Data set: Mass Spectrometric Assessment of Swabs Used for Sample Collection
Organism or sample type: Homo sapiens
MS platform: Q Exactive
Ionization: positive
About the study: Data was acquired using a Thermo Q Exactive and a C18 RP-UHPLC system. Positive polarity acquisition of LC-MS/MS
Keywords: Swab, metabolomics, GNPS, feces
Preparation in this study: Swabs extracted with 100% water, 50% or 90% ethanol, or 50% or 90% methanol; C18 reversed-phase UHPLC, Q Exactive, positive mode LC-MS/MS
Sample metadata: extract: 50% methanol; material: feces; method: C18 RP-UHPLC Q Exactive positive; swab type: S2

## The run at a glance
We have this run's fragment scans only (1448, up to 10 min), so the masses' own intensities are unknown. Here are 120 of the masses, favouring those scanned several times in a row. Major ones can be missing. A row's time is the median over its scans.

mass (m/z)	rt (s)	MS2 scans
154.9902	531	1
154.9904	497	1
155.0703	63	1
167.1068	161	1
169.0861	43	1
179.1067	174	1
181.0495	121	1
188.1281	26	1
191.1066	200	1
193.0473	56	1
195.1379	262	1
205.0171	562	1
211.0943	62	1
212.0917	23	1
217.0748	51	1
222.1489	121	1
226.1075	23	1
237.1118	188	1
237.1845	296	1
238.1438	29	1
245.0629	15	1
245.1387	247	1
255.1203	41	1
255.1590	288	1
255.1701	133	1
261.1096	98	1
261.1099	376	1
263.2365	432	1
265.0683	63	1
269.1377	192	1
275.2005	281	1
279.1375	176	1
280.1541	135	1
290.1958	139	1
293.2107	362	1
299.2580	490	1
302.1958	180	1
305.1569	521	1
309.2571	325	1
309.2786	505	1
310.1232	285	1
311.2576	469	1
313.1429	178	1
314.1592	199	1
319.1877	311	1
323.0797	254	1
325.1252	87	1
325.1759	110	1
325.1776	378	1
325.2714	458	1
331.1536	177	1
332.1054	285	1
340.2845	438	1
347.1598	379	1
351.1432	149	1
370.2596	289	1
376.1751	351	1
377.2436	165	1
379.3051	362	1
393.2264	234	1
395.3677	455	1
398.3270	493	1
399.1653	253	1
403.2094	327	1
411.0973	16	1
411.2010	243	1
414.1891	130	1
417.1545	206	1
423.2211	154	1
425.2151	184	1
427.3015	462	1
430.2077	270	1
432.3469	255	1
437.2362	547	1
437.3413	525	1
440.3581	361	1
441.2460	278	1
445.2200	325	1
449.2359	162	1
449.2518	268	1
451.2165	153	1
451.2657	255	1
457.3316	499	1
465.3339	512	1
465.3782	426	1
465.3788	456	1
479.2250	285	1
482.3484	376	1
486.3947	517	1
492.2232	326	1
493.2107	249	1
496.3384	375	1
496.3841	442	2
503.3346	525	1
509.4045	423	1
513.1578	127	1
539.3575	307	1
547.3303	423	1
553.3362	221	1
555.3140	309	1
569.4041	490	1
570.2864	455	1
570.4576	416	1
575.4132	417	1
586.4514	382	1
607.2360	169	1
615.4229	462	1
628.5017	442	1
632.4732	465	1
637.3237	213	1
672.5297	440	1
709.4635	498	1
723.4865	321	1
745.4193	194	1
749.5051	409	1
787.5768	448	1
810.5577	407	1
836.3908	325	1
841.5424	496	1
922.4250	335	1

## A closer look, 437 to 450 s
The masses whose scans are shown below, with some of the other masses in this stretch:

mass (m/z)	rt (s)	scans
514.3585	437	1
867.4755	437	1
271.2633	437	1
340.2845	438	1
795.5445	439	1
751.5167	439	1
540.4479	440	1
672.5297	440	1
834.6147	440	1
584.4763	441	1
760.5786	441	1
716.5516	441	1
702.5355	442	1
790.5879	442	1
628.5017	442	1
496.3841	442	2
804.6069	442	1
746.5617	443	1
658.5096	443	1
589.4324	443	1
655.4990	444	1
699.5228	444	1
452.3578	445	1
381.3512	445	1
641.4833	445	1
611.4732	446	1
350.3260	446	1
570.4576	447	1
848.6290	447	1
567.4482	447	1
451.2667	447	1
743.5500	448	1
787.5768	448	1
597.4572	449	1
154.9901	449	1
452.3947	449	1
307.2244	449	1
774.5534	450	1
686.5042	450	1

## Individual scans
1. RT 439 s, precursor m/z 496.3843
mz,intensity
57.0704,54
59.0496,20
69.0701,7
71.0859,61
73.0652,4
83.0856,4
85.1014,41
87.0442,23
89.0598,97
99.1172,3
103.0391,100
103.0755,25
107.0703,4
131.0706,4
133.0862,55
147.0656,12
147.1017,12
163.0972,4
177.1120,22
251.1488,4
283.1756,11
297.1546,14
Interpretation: Tentatively CCCCCCCCCCCCCOCCOCCOCCOCCOCCOCC(=O)O or a related isomer (C25H50O8, [M+NH4]+).
Peaks:
m/z 297.1546 C12H25O8+
m/z 283.1756 C12H27O7+
m/z 177.1120 C8H17O4+
m/z 163.0972 C7H15O4+
m/z 147.1017 C7H15O3+
m/z 147.0656 C6H11O4+
m/z 133.0862 C6H13O3+
m/z 131.0706 C6H11O3+
m/z 103.0755 C5H11O2+
m/z 103.0391 C4H7O3+
m/z 89.0598 C4H9O2+
m/z 87.0442 C4H7O2+
m/z 85.1014 C6H13+
m/z 83.0856 C6H11+
m/z 71.0859 C5H11+
m/z 69.0701 C5H9+
m/z 59.0496 C3H7O+
m/z 57.0704 C4H9+

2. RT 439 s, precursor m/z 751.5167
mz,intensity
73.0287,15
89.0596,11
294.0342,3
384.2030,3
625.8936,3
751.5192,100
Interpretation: Likely formula C37H76O13 ([M+Na]+, ion C37H76NaO13+). This ion alone may not settle the call.
Peaks:
m/z 751.5192 precursor
m/z 89.0596 C4H9O2+
m/z 73.0287 C3H5O2+

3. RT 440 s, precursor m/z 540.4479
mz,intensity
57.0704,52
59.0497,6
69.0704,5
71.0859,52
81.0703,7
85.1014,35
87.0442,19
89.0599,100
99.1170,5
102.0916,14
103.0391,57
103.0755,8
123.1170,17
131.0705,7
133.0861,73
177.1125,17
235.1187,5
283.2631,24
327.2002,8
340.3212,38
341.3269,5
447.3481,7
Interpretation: Likely formula C28H58O8 ([M+NH4]+, ion C28H62NO8+).
Chance of each structure for C28H58O8 [M+NH4]+:
CCCCCCCCCCCCCCOCCOCCOCCOCCOCCOCCOCCO: 48%
other: 52%
Peaks:
m/z 283.2631 C18H35O2+
m/z 235.1187 C10H19O6+
m/z 131.0705 C6H11O3+
m/z 123.1170 C9H15+
m/z 103.0755 C5H11O2+
m/z 103.0391 C4H7O3+
m/z 99.1170 C7H15+
m/z 87.0442 C4H7O2+
m/z 85.1014 C6H13+
m/z 81.0703 C6H9+
m/z 71.0859 C5H11+
m/z 69.0704 C5H9+
m/z 59.0497 C3H7O+
m/z 57.0704 C4H9+

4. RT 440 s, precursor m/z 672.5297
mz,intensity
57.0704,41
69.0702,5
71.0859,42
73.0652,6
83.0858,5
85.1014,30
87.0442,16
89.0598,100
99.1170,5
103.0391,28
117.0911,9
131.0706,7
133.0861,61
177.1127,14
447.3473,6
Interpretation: Small ions: 133.0861 C6H13O3+, 131.0706 C6H11O3+, 117.0911 C6H13O2+, 103.0391 C4H7O3+, 89.0598 C4H9O2+, 87.0442 C4H7O2+, 85.1014 C6H13+, 73.0652 C4H9O+, 71.0859 C5H11+, 57.0704 C4H9+. Often a marker: 133.0861 (polyethylene glycol unit), 89.0598 (polyethylene glycol unit); isomers are possible.

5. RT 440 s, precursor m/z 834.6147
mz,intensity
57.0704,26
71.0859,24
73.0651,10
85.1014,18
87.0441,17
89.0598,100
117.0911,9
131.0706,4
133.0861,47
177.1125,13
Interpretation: Likely formula C41H84O15 ([M+NH4]+, ion C41H88NO15+). Class: Organooxygen compounds.
Chance of each structure for C41H84O15 [M+NH4]+:
CCCCCCCCCCCCCOCCOCCOCCOCCOCCOCCOCCOCCOCCOCCOCCOCCOCCOCCO: 28%
CC(C)CCCCCCCCCCOCCOCCOCCOCCOCCOCCOCCOCCOCCOCCOCCOCCOCCOCCO: 6%
other: 66%
Peaks:
m/z 177.1125 C8H17O4+
m/z 133.0861 C6H13O3+
m/z 131.0706 C6H11O3+
m/z 117.0911 C6H13O2+
m/z 89.0598 C4H9O2+
m/z 87.0441 C4H7O2+
m/z 85.1014 C6H13+
m/z 73.0651 C4H9O+
m/z 71.0859 C5H11+
m/z 57.0704 C4H9+

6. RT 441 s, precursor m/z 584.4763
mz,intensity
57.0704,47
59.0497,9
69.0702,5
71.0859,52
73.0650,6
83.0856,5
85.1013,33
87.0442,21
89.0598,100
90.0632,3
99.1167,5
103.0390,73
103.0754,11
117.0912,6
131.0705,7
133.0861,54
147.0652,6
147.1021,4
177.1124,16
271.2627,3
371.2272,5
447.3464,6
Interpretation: Tentatively CCCCCCCCCCCCCCOCCOCCOCCOCCOCCOCCOCCOCCO or a related isomer (C30H62O9, [M+NH4]+).
Peaks:
m/z 371.2272 C16H35O9+
m/z 177.1124 C8H17O4+
m/z 147.0652 C6H11O4+
m/z 133.0861 C6H13O3+
m/z 131.0705 C6H11O3+
m/z 117.0912 C6H13O2+
m/z 103.0754 C5H11O2+
m/z 103.0390 C4H7O3+
m/z 99.1167 C7H15+
m/z 89.0598 C4H9O2+
m/z 87.0442 C4H7O2+
m/z 85.1013 C6H13+
m/z 83.0856 C6H11+
m/z 73.0650 C4H9O+
m/z 71.0859 C5H11+
m/z 69.0702 C5H9+
m/z 59.0497 C3H7O+
m/z 57.0704 C4H9+

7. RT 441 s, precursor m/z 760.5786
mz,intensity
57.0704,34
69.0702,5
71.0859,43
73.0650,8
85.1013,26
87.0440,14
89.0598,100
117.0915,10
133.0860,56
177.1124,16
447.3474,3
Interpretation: Tentatively CCCCCCCCCCCCCCOCCOCCOCCOCCOCCOCCOCCOCCOCCOCCOCCOCCO or a related isomer (C38H78O13, [M+NH4]+).
Peaks:
m/z 177.1124 C8H17O4+
m/z 133.0860 C6H13O3+
m/z 117.0915 C6H13O2+
m/z 89.0598 C4H9O2+
m/z 87.0440 C4H7O2+
m/z 85.1013 C6H13+
m/z 73.0650 C4H9O+
m/z 71.0859 C5H11+
m/z 69.0702 C5H9+
m/z 57.0704 C4H9+

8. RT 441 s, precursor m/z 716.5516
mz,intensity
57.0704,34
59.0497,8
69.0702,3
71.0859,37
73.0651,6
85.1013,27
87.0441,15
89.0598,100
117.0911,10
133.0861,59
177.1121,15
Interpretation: Tentatively CCCCCCCCCCCCCCOCCOCCOCCOCCOCCOCCOCCOCCOCCOCCOCCO or a related isomer (C36H74O12, [M+NH4]+).
Peaks:
m/z 177.1121 C8H17O4+
m/z 133.0861 C6H13O3+
m/z 117.0911 C6H13O2+
m/z 89.0598 C4H9O2+
m/z 87.0441 C4H7O2+
m/z 85.1013 C6H13+
m/z 73.0651 C4H9O+
m/z 71.0859 C5H11+
m/z 59.0497 C3H7O+
m/z 57.0704 C4H9+

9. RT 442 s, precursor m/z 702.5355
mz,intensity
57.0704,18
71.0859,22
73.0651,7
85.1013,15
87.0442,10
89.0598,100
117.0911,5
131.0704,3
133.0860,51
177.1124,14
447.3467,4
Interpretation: Likely formula C35H72O12 ([M+NH4]+, ion C35H76NO12+).
Peaks:
m/z 177.1124 C8H17O4+
m/z 133.0860 C6H13O3+
m/z 117.0911 C6H13O2+
m/z 89.0598 C4H9O2+
m/z 87.0442 C4H7O2+
m/z 85.1013 C6H13+
m/z 73.0651 C4H9O+
m/z 71.0859 C5H11+
m/z 57.0704 C4H9+

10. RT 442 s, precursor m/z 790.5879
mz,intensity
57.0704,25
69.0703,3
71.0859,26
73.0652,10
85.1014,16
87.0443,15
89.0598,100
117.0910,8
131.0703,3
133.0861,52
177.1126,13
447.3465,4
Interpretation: Likely formula C39H80O14 ([M+NH4]+, ion C39H84NO14+).
Chance of each structure for C39H80O14 [M+NH4]+:
CCCCCCCCCCCCCOCCOCCOCCOCCOCCOCCOCCOCCOCCOCCOCCOCCOCCO: 26%
CC(C)CCCCCCCCCCOCCOCCOCCOCCOCCOCCOCCOCCOCCOCCOCCOCCOCCO: 5%
other: 69%
Peaks:
m/z 177.1126 C8H17O4+
m/z 133.0861 C6H13O3+
m/z 117.0910 C6H13O2+
m/z 89.0598 C4H9O2+
m/z 87.0443 C4H7O2+
m/z 85.1014 C6H13+
m/z 73.0652 C4H9O+
m/z 71.0859 C5H11+
m/z 57.0704 C4H9+

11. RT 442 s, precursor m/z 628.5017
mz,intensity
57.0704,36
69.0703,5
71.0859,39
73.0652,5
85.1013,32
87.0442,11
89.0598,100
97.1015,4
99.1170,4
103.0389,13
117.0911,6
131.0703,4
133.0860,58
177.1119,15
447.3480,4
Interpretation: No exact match. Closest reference: Polidocanol, CCCCCCCCCCCCOCCOCCOCCOCCOCCOCCOCCOCCOCCO ([M+NH4]+ 600.4681), shifted by +28.0313 (+C2H4). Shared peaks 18, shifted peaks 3. Ion C32H70NO10+, neutral C32H66O10. Suggests C2H4 more (chain two carbons longer, or two methyls). The formula is firmer than the structure.
Peaks:
m/z 177.1119 C8H17O4+
m/z 133.0860 C6H13O3+
m/z 131.0703 C6H11O3+
m/z 117.0911 C6H13O2+
m/z 99.1170 C7H15+
m/z 97.1015 C7H13+
m/z 89.0598 C4H9O2+
m/z 87.0442 C4H7O2+
m/z 85.1013 C6H13+
m/z 73.0652 C4H9O+
m/z 71.0859 C5H11+
m/z 69.0703 C5H9+
m/z 57.0704 C4H9+

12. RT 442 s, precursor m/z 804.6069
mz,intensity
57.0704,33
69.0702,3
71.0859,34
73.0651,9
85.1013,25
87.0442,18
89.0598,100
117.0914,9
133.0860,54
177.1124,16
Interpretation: Tentatively CCCCCCCCCCCCCCOCCOCCOCCOCCOCCOCCOCCOCCOCCOCCOCCOCCOCCO or a related isomer (C40H82O14, [M+NH4]+).
Peaks:
m/z 177.1124 C8H17O4+
m/z 133.0860 C6H13O3+
m/z 117.0914 C6H13O2+
m/z 89.0598 C4H9O2+
m/z 87.0442 C4H7O2+
m/z 85.1013 C6H13+
m/z 73.0651 C4H9O+
m/z 71.0859 C5H11+
m/z 57.0704 C4H9+

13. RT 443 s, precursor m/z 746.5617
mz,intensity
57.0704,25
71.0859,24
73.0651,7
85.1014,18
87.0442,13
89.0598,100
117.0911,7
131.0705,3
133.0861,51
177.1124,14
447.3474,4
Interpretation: Comes out with scan 2, and together they fit one molecule, C37H76O13, as [M+Na]+ there and [M+NH4]+ here. The ion is then C37H80NO13+.
Peaks:
m/z 177.1124 C8H17O4+
m/z 133.0861 C6H13O3+
m/z 117.0911 C6H13O2+
m/z 89.0598 C4H9O2+
m/z 87.0442 C4H7O2+
m/z 85.1014 C6H13+
m/z 73.0651 C4H9O+
m/z 71.0859 C5H11+
m/z 57.0704 C4H9+

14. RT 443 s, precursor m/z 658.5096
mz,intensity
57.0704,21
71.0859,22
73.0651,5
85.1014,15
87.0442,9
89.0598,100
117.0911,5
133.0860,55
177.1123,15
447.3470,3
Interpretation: Tentatively C13-Alcohol-10-ethoxylate, CCCCCCCCCCCCCOCCOCCOCCOCCOCCOCCOCCOCCOCCOCCO or a related isomer (C33H68O11, [M+NH4]+). Class: Organooxygen compounds.
Chance of each structure for C33H68O11 [M+NH4]+:
C13-Alcohol-10-ethoxylate, CCCCCCCCCCCCCOCCOCCOCCOCCOCCOCCOCCOCCOCCOCCO: 38%
CC(C)CCCCCCCCCCOCCOCCOCCOCCOCCOCCOCCOCCOCCOCCO: 4%
other: 58%
Peaks:
m/z 177.1123 C8H17O4+
m/z 133.0860 C6H13O3+
m/z 117.0911 C6H13O2+
m/z 89.0598 C4H9O2+
m/z 87.0442 C4H7O2+
m/z 85.1014 C6H13+
m/z 73.0651 C4H9O+
m/z 71.0859 C5H11+
m/z 57.0704 C4H9+

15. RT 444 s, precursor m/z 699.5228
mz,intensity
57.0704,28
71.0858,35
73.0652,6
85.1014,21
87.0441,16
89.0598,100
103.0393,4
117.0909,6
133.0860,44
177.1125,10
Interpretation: Comes out with scan 8, and together they fit one molecule, C36H74O12, as [M+NH4]+ there and [M+H]+ here. Tentatively CCCCCCCCCCCCCCOCCOCCOCCOCCOCCOCCOCCOCCOCCOCCOCCO or a related isomer (C36H74O12, [M+H]+). Class: Organooxygen compounds.
Peaks:
m/z 177.1125 C8H17O4+
m/z 133.0860 C6H13O3+
m/z 117.0909 C6H13O2+
m/z 89.0598 C4H9O2+
m/z 87.0441 C4H7O2+
m/z 85.1014 C6H13+
m/z 73.0652 C4H9O+
m/z 71.0858 C5H11+
m/z 57.0704 C4H9+

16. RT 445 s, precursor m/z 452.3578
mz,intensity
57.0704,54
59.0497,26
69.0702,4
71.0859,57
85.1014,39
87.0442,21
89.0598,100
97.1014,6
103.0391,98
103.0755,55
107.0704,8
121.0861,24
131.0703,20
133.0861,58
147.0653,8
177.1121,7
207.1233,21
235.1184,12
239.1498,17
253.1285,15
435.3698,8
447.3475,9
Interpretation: Likely formula C23H46O7 ([M+NH4]+, ion C23H50NO7+). Class: Carboxylic acids and derivatives.
Peaks:
m/z 253.1285 C10H21O7+
m/z 239.1498 C10H23O6+
m/z 235.1184 C10H19O6+
m/z 207.1233 C9H19O5+
m/z 177.1121 C8H17O4+
m/z 147.0653 C6H11O4+
m/z 133.0861 C6H13O3+
m/z 131.0703 C6H11O3+
m/z 121.0861 C5H13O3+
m/z 107.0704 C4H11O3+
m/z 103.0755 C5H11O2+
m/z 103.0391 C4H7O3+
m/z 97.1014 C7H13+
m/z 89.0598 C4H9O2+
m/z 87.0442 C4H7O2+
m/z 85.1014 C6H13+
m/z 71.0859 C5H11+
m/z 59.0497 C3H7O+
m/z 57.0704 C4H9+

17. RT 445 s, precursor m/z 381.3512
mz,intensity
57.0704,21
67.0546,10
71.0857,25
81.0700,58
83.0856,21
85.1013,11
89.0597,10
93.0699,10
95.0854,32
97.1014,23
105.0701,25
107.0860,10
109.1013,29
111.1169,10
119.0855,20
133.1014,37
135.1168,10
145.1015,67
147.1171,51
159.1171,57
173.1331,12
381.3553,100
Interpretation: Ranked ion formulas (unconfirmed): C28H45+, score 0.88. Under C28H45+: assigned ions: 173.1331 C13H17+, 159.1171 C12H15+, 147.1171 C11H15+, 145.1015 C11H13+, 135.1168 C10H15+, 133.1014 C10H13+, 119.0855 C9H11+, 111.1169 C8H15+, 109.1013 C8H13+, 107.0860 C8H11+, 105.0701 C8H9+, 97.1014 C7H13+, 95.0854 C7H11+, 93.0699 C7H9+, 85.1013 C6H13+, 83.0856 C6H11+, 81.0700 C6H9+, 71.0857 C5H11+, 67.0546 C5H7+, 57.0704 C4H9+.

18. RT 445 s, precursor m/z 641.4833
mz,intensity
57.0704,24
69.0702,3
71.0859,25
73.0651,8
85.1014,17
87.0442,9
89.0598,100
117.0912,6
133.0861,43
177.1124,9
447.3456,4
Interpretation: Appears at about the same time as scan 14, and together they fit one molecule, C33H68O11, as [M+NH4]+ there and [M+H]+ here. That would make the ion C33H69O11+.
Peaks:
m/z 177.1124 C8H17O4+
m/z 133.0861 C6H13O3+
m/z 117.0912 C6H13O2+
m/z 89.0598 C4H9O2+
m/z 87.0442 C4H7O2+
m/z 85.1014 C6H13+
m/z 73.0651 C4H9O+
m/z 71.0859 C5H11+
m/z 57.0704 C4H9+

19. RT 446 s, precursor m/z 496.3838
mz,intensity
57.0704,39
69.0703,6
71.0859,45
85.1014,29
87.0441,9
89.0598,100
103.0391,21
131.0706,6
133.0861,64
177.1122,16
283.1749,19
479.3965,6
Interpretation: Likely formula C25H50O8 ([M+NH4]+, ion C25H54NO8+). Class: Carboxylic acids and derivatives.
Chance of each structure for C25H50O8 [M+NH4]+:
CCCCCCCCCCCCOCCOCCOCCOCCOCCOCCOC=O (in silico): 18%
other: 82%
Peaks:
m/z 283.1749 C12H27O7+
m/z 177.1122 C8H17O4+
m/z 133.0861 C6H13O3+
m/z 131.0706 C6H11O3+
m/z 103.0391 C4H7O3+
m/z 89.0598 C4H9O2+
m/z 87.0441 C4H7O2+
m/z 85.1014 C6H13+
m/z 71.0859 C5H11+
m/z 69.0703 C5H9+
m/z 57.0704 C4H9+

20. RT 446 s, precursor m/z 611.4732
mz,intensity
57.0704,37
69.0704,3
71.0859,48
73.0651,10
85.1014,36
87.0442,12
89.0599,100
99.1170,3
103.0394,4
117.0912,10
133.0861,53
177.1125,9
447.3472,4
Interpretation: Elutes with scan 11, and together they fit one molecule, C32H66O10, as [M+NH4]+ there and [M+H]+ here. Tentatively CCCCCCCCCCCCCCOCCOCCOCCOCCOCCOCCOCCOCCOCCO or a related isomer (C32H66O10, [M+H]+).
Peaks:
m/z 177.1125 C8H17O4+
m/z 133.0861 C6H13O3+
m/z 117.0912 C6H13O2+
m/z 89.0599 C4H9O2+
m/z 87.0442 C4H7O2+
m/z 85.1014 C6H13+
m/z 73.0651 C4H9O+
m/z 71.0859 C5H11+
m/z 57.0704 C4H9+

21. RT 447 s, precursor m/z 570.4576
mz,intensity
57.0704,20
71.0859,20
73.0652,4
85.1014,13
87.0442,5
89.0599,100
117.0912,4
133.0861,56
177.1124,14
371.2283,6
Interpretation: Tentatively CCCCCCCCCCCCCOCCOCCOCCOCCOCCOCCOCCOCCO or a related isomer (C29H60O9, [M+NH4]+). Class: Organooxygen compounds.
Chance of each structure for C29H60O9 [M+NH4]+:
CCCCCCCCCCCCCOCCOCCOCCOCCOCCOCCOCCOCCO: 41%
CC(C)CCCCCCCCCCOCCOCCOCCOCCOCCOCCOCCOCCO: 10%
other: 49%
Peaks:
m/z 371.2283 C16H35O9+
m/z 177.1124 C8H17O4+
m/z 133.0861 C6H13O3+
m/z 89.0599 C4H9O2+
m/z 87.0442 C4H7O2+
m/z 85.1014 C6H13+
m/z 71.0859 C5H11+
m/z 57.0704 C4H9+

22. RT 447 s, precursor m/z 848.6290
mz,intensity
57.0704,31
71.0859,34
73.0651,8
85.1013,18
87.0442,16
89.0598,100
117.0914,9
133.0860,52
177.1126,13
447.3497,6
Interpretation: Likely formula C42H86O15 ([M+NH4]+, ion C42H90NO15+). Class: Organooxygen compounds.
Peaks:
m/z 177.1126 C8H17O4+
m/z 133.0860 C6H13O3+
m/z 117.0914 C6H13O2+
m/z 89.0598 C4H9O2+
m/z 87.0442 C4H7O2+
m/z 85.1013 C6H13+
m/z 73.0651 C4H9O+
m/z 71.0859 C5H11+
m/z 57.0704 C4H9+

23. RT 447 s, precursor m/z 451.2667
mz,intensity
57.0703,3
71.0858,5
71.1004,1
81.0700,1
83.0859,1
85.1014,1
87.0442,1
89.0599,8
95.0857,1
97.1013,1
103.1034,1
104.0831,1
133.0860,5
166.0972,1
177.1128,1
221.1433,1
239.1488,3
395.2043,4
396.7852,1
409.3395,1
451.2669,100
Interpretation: Tentative composition C23H40NaO7+. This ion alone may not settle the call.
Peaks:
m/z 451.2669 precursor
m/z 395.2043 C19H32NaO7+
m/z 239.1488 C10H23O6+
m/z 177.1128 C8H17O4+
m/z 133.0860 C6H13O3+
m/z 97.1013 C7H13+
m/z 95.0857 C7H11+
m/z 89.0599 C4H9O2+
m/z 87.0442 C4H7O2+
m/z 85.1014 C6H13+
m/z 83.0859 C6H11+
m/z 81.0700 C6H9+
m/z 71.0858 C5H11+
m/z 57.0703 C4H9+

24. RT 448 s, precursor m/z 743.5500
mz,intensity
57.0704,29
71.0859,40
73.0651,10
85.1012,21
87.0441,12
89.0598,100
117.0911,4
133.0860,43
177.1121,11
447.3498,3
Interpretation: Likely formula C38H78O13 ([M+H]+, ion C38H79O13+).
Chance of each structure for C38H78O13 [M+H]+:
CCCCCCCCCCCCCCOCCOCCOCCOCCOCCOCCOCCOCCOCCOCCOCCOCCO: 48%
other: 52%
Peaks:
m/z 177.1121 C8H17O4+
m/z 133.0860 C6H13O3+
m/z 117.0911 C6H13O2+
m/z 89.0598 C4H9O2+
m/z 87.0441 C4H7O2+
m/z 85.1012 C6H13+
m/z 73.0651 C4H9O+
m/z 71.0859 C5H11+
m/z 57.0704 C4H9+

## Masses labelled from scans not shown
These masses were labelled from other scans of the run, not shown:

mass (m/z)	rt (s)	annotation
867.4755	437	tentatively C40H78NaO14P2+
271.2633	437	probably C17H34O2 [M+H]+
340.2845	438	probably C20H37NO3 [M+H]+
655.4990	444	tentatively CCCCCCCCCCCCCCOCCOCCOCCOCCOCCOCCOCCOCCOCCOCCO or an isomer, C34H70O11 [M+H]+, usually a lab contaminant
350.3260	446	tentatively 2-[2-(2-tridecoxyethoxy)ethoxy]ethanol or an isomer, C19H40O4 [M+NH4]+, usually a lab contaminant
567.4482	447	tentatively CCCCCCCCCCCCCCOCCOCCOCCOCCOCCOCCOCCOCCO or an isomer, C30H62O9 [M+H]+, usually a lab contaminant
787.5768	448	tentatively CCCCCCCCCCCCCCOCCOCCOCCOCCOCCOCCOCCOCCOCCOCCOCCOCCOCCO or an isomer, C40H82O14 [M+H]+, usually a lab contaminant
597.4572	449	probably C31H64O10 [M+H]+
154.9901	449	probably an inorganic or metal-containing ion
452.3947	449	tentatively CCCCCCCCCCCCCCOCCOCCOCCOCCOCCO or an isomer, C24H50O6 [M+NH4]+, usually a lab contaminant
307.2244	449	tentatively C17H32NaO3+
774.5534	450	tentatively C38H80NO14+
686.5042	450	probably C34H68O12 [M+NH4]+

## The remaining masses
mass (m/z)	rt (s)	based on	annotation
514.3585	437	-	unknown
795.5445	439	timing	probably [M+Na]+ of the molecule that gives 790.5879 (C39H80O14)
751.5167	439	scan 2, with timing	probably [M+Na]+ of the molecule that gives 746.5617 (C37H76O13)
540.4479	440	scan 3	probably C28H58O8 [M+NH4]+
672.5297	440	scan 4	unknown
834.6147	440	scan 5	probably C41H84O15 [M+NH4]+
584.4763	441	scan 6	tentatively CCCCCCCCCCCCCCOCCOCCOCCOCCOCCOCCOCCOCCO or an isomer, C30H62O9 [M+NH4]+, usually a lab contaminant
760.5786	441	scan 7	tentatively CCCCCCCCCCCCCCOCCOCCOCCOCCOCCOCCOCCOCCOCCOCCOCCOCCO or an isomer, C38H78O13 [M+NH4]+, usually a lab contaminant
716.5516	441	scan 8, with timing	probably [M+NH4]+ of the molecule that gives 699.5228 (C36H74O12), usually a lab contaminant
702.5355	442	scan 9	probably C35H72O12 [M+NH4]+
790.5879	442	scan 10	probably C39H80O14 [M+NH4]+
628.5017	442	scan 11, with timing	probably [M+NH4]+ of the molecule that gives 611.4732 (tentatively CCCCCCCCCCCCCCOCCOCCOCCOCCOCCOCCOCCOCCOCCO or an isomer), usually a lab contaminant
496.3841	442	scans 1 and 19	tentatively CCCCCCCCCCCCCOCCOCCOCCOCCOCCOCC(=O)O or an isomer, C25H50O8 [M+NH4]+, usually a lab contaminant
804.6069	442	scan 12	tentatively CCCCCCCCCCCCCCOCCOCCOCCOCCOCCOCCOCCOCCOCCOCCOCCOCCOCCO or an isomer, C40H82O14 [M+NH4]+, usually a lab contaminant
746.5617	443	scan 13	probably C37H76O13 [M+NH4]+
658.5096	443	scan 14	tentatively C13-Alcohol-10-ethoxylate or an isomer, C33H68O11 [M+NH4]+, usually a lab contaminant
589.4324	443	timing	probably [M+Na]+ of the molecule that gives 584.4763 (tentatively CCCCCCCCCCCCCCOCCOCCOCCOCCOCCOCCOCCOCCO or an isomer), usually a lab contaminant
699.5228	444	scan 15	tentatively CCCCCCCCCCCCCCOCCOCCOCCOCCOCCOCCOCCOCCOCCOCCOCCO or an isomer, C36H74O12 [M+H]+, usually a lab contaminant
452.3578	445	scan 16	probably C23H46O7 [M+NH4]+, in a PEG-type series, so probably a contaminant
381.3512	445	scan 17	unknown
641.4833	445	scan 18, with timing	probably [M+H]+ of the molecule that gives 658.5096 (tentatively C13-Alcohol-10-ethoxylate or an isomer), usually a lab contaminant
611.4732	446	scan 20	tentatively CCCCCCCCCCCCCCOCCOCCOCCOCCOCCOCCOCCOCCOCCO or an isomer, C32H66O10 [M+H]+, usually a lab contaminant
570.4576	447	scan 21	tentatively CCCCCCCCCCCCCOCCOCCOCCOCCOCCOCCOCCOCCO or an isomer, C29H60O9 [M+NH4]+, usually a lab contaminant
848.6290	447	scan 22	probably C42H86O15 [M+NH4]+
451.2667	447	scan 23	tentatively C23H40NaO7+
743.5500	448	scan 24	probably C38H78O13 [M+H]+

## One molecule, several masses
- At 441 s, 2 masses probably come from one molecule, tentatively CCCCCCCCCCCCCCOCCOCCOCCOCCOCCOCCOCCOCCO or an isomer (C30H62O9), usually a lab contaminant: 584.4763 [M+NH4]+ and 589.4324 [M+Na]+.
- At 442 s, 2 masses probably come from one molecule, C39H80O14: 790.5879 [M+NH4]+ and 795.5445 [M+Na]+.
- At 443 s, 2 masses probably come from one molecule, C37H76O13: 746.5617 [M+NH4]+ and 751.5167 [M+Na]+.
- At 443 s, 2 masses probably come from one molecule, tentatively C13-Alcohol-10-ethoxylate or an isomer (C33H68O11), usually a lab contaminant: 658.5096 [M+NH4]+ and 641.4833 [M+H]+.
- At 444 s, 2 masses probably come from one molecule, tentatively CCCCCCCCCCCCCCOCCOCCOCCOCCOCCOCCOCCOCCOCCOCCOCCO or an isomer (C36H74O12), usually a lab contaminant: 699.5228 [M+H]+ and 716.5516 [M+NH4]+.
- At 446 s, 2 masses probably come from one molecule, tentatively CCCCCCCCCCCCCCOCCOCCOCCOCCOCCOCCOCCOCCOCCO or an isomer (C32H66O10), usually a lab contaminant: 611.4732 [M+H]+ and 628.5017 [M+NH4]+.